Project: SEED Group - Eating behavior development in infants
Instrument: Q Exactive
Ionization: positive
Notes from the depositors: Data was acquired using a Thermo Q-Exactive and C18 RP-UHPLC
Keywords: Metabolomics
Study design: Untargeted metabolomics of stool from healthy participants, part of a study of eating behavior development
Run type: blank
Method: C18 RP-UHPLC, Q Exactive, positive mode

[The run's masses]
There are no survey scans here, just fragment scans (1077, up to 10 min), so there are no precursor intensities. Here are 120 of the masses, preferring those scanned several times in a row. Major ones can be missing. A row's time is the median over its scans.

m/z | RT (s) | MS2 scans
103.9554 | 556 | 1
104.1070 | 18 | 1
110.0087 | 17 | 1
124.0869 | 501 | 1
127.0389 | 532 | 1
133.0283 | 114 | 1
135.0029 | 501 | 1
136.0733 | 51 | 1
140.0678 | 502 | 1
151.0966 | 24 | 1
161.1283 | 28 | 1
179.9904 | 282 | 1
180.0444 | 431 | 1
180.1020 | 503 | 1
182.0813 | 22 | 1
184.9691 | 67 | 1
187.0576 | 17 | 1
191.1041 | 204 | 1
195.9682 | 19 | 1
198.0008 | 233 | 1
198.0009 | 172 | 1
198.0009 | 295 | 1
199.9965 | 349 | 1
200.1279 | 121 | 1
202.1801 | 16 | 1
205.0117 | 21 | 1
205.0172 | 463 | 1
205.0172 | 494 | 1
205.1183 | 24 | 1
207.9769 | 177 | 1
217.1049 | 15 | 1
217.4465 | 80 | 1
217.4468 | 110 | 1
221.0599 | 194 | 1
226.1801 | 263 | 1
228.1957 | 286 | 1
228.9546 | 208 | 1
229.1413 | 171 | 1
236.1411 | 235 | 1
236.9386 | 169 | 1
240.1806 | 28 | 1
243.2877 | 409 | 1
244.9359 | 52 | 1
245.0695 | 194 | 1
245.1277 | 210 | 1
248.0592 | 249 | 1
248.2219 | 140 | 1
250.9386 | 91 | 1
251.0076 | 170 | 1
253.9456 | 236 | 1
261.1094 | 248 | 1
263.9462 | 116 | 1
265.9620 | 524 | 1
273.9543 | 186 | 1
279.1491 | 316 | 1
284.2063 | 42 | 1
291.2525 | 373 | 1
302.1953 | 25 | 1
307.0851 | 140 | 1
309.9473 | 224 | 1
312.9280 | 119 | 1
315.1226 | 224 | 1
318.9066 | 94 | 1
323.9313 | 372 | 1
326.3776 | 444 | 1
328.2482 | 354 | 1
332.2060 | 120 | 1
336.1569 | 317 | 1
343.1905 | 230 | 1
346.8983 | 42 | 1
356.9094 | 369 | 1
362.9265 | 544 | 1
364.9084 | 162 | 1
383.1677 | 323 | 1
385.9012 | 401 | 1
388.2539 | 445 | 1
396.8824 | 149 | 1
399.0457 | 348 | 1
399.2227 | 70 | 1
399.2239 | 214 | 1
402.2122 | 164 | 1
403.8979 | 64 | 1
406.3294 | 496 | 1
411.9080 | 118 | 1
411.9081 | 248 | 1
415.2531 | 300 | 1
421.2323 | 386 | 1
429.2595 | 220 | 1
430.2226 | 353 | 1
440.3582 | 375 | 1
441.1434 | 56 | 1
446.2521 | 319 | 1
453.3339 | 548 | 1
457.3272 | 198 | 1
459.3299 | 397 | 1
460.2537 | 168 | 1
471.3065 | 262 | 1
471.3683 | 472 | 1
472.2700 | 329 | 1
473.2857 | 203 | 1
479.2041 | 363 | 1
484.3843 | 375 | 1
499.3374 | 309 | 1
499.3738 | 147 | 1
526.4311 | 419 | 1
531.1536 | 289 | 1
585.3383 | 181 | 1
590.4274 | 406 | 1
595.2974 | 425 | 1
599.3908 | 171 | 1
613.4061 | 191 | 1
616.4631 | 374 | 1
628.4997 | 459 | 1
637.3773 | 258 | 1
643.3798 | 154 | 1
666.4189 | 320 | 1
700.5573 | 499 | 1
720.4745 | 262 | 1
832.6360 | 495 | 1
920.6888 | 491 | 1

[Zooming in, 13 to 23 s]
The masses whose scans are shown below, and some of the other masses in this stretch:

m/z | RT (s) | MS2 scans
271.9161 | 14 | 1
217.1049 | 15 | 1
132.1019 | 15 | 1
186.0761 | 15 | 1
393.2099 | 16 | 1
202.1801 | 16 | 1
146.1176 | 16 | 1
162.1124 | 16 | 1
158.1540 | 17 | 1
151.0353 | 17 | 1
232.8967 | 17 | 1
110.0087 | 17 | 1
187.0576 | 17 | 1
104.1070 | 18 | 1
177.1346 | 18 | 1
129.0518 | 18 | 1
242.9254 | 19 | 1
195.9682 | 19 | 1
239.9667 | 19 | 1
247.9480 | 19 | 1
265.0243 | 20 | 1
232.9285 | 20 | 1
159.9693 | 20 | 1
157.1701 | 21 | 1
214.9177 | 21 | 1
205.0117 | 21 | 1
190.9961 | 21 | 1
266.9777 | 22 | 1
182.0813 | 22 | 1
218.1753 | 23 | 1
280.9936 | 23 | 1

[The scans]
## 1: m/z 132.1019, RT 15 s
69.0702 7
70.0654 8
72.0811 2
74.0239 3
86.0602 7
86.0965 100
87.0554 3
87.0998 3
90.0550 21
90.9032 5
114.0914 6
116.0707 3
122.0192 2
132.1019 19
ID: Tentatively Leucine, CC(C)CC(N)C(=O)O or a related isomer (C6H13NO2, [M+H]+). Likely class: Carboxylic acids and derivatives.
Peak assignments: 132.1019 C6H14NO2+ (precursor); 114.0914 C6H12NO+ loss of H2O; 90.0550 C3H8NO2+ loss of C3H6; 86.0965 C5H12N+ loss of CH2O2; 86.0602 C4H8NO+ loss of C2H6O; 70.0654 C4H8N+ loss of C2H6O2; 69.0702 C5H9+ loss of CH5NO2

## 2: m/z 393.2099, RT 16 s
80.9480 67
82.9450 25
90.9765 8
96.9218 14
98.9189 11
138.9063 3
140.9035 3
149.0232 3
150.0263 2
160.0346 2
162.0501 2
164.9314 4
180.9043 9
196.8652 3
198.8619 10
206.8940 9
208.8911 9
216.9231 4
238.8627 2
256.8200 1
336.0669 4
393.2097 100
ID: Tentative composition C16H34NaO9+. This ion alone may not settle the call. Some main peaks are unassigned, so the spectrum may be mixed.

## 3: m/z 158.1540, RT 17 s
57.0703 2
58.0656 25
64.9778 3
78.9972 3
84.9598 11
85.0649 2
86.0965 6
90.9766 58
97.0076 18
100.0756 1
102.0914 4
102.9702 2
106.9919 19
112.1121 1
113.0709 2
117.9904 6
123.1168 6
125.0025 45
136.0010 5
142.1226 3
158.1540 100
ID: Ion formula C9H20NO+; adduct and structure open. This scan alone may not settle the call. Some main peaks are unassigned, so the spectrum may be mixed.

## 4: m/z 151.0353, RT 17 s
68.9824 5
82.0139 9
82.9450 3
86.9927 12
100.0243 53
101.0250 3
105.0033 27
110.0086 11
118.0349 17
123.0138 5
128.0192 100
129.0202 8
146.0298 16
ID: Probably not a sample metabolite as such: magnesium adduct ion, MgC5H7N2O2+.

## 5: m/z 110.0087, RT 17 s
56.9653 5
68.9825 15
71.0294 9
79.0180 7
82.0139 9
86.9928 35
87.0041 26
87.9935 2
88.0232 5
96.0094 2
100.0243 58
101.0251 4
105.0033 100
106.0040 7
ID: Probably not a sample metabolite as such: magnesium adduct ion, MgC3H4NO2+.

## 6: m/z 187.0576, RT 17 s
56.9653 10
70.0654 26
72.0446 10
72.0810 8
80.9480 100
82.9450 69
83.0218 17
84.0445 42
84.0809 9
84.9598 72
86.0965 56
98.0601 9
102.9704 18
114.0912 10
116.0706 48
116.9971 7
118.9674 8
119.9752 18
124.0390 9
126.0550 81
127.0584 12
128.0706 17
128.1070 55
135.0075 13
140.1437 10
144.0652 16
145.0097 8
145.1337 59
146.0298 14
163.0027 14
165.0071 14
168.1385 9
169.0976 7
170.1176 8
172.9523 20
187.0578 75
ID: Low-mass fragments fit 84.0445 C4H6NO+. Formula: undetermined. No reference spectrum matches.

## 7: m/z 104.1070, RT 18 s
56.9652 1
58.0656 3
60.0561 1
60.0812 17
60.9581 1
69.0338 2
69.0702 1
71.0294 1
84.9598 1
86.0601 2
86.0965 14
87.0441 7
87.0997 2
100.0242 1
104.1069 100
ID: Ion formula C5H14NO+; adduct and structure open. This scan alone may not settle the call.
Peak assignments: 104.1069 C5H14NO+ (precursor); 86.0965 C5H12N+ loss of H2O; 69.0702 C5H9+ loss of H2O + NH3; 60.0812 C3H10N+ loss of C2H4O; 58.0656 C3H8N+ loss of C2H6O

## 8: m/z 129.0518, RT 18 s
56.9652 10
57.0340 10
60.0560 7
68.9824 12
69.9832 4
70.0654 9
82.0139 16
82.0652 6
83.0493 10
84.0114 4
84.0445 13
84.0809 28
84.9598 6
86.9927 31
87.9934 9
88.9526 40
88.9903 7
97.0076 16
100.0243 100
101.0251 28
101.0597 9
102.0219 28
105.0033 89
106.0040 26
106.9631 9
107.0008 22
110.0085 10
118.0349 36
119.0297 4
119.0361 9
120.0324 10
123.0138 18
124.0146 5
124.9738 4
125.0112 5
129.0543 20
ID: Low-mass fragments fit 84.0445 C4H6NO+, 57.0340 C3H5O+. Formula: undetermined. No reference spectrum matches.

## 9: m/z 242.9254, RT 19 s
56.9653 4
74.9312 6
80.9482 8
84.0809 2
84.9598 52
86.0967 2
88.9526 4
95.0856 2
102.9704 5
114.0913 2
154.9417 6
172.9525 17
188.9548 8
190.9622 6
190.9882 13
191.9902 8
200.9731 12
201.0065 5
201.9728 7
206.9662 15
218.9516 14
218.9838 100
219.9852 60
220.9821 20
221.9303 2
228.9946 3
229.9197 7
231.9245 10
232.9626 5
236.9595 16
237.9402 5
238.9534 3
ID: Reads as inorganic or metal-containing ion.

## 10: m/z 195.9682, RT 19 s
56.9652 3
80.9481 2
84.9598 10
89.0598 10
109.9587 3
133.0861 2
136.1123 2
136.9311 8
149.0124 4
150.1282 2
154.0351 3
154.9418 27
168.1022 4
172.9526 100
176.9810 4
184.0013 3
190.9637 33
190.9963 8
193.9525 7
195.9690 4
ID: Reads as inorganic or metal-containing ion.

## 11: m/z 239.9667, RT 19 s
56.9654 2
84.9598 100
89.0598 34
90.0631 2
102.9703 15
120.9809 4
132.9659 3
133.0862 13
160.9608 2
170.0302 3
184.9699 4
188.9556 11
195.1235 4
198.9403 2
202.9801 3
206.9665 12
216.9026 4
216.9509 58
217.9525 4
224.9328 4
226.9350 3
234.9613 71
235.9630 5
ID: Probably not a sample metabolite as such: calcium adduct ion, CaC3H6NO9+.

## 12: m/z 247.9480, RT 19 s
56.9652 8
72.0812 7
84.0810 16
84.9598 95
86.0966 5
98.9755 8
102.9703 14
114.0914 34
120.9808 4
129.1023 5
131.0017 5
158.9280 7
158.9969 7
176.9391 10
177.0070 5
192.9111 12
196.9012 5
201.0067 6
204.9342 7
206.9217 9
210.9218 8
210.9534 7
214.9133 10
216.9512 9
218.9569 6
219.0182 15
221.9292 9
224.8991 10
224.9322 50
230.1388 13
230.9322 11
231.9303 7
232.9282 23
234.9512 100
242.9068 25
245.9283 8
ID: Reads as inorganic or metal-containing ion.

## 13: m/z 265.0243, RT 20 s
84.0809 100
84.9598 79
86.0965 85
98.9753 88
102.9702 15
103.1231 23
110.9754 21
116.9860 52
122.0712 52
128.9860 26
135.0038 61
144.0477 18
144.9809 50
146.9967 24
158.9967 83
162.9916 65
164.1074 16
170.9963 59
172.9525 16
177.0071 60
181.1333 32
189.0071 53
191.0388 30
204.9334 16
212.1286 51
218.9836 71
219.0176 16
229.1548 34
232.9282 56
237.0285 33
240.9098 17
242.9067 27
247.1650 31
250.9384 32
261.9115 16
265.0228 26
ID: Probably not a sample metabolite as such: calcium adduct ion, CaC7H13O8+. This scan alone may not settle the call.

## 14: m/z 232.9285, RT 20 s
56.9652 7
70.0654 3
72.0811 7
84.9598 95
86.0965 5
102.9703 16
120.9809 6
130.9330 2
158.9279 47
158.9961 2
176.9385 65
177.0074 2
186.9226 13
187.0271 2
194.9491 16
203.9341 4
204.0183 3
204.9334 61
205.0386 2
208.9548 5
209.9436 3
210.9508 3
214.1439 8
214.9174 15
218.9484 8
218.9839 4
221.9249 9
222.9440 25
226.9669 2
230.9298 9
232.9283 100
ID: Reads as inorganic or metal-containing ion.

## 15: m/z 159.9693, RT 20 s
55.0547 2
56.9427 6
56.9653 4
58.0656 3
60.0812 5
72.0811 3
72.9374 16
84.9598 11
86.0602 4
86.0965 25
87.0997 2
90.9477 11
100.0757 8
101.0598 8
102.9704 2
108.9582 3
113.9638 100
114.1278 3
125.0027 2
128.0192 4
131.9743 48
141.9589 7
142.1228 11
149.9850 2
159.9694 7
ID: Reads as inorganic or metal-containing ion.

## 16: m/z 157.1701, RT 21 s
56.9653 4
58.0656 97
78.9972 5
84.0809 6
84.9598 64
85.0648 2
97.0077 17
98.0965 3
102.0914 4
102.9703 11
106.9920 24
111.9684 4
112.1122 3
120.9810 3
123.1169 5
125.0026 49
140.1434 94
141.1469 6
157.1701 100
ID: [M+H]+ of C9H20N2; best candidate, uncertain: 4-Amino-2,2,6,6-tetramethylpyridine, CC1(C)CC(N)CC(C)(C)N1.
Possible structures for C9H20N2 [M+H]+ (probability): 4-Amino-2,2,6,6-tetramethylpyridine, CC1(C)CC(N)CC(C)(C)N1 0.67; other 0.33
Peak assignments: 157.1701 C9H21N2+ (precursor); 140.1434 C9H18N+ loss of NH3; 84.0809 C5H10N+ loss of C4H11N; 58.0656 C3H8N+ loss of C6H13N

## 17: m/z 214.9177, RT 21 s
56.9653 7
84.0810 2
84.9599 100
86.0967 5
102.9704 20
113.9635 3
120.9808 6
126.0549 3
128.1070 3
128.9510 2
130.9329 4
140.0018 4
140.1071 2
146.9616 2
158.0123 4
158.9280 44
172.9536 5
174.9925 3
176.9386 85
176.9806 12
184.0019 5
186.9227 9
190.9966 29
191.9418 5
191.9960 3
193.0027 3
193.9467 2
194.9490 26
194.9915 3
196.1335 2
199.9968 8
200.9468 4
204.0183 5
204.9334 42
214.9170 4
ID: Reads as inorganic or metal-containing ion.

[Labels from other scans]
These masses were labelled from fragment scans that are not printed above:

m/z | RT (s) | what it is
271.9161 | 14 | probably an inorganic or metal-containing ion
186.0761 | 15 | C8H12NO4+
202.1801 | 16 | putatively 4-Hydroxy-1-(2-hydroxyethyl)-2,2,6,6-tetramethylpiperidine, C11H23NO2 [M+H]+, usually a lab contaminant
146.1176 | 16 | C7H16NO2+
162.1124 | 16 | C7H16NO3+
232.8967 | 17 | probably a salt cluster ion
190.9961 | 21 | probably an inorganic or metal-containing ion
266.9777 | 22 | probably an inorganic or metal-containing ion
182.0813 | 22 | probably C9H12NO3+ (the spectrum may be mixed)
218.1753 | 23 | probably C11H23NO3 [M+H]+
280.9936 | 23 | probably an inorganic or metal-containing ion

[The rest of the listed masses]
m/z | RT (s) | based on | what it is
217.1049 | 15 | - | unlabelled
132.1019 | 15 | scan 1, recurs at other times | tentatively Leucine or an isomer, C6H13NO2 [M+H]+ (perhaps background, or a peak's tail)
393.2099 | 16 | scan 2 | tentatively C16H34NaO9+ (the spectrum may be mixed)
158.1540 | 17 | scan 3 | probably C9H20NO+ (the spectrum may be mixed)
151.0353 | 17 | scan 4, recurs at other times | probably a magnesium adduct ion (perhaps background, or a peak's tail)
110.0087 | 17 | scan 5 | probably a magnesium adduct ion
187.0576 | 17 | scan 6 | unlabelled
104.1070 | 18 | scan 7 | probably C5H14NO+
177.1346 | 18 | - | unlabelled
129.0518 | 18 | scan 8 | unlabelled
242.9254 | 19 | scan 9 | probably an inorganic or metal-containing ion
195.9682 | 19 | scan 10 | probably an inorganic or metal-containing ion
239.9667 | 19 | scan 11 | probably a calcium adduct ion
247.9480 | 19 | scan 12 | probably an inorganic or metal-containing ion
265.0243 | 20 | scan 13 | probably a calcium adduct ion
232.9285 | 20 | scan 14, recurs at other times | probably an inorganic or metal-containing ion (perhaps background, or a peak's tail)
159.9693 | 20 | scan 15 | probably an inorganic or metal-containing ion
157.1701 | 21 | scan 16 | tentatively 4-Amino-2,2,6,6-tetramethylpyridine, C9H20N2 [M+H]+, usually a lab contaminant
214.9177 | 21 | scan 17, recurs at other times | probably an inorganic or metal-containing ion (perhaps background, or a peak's tail)
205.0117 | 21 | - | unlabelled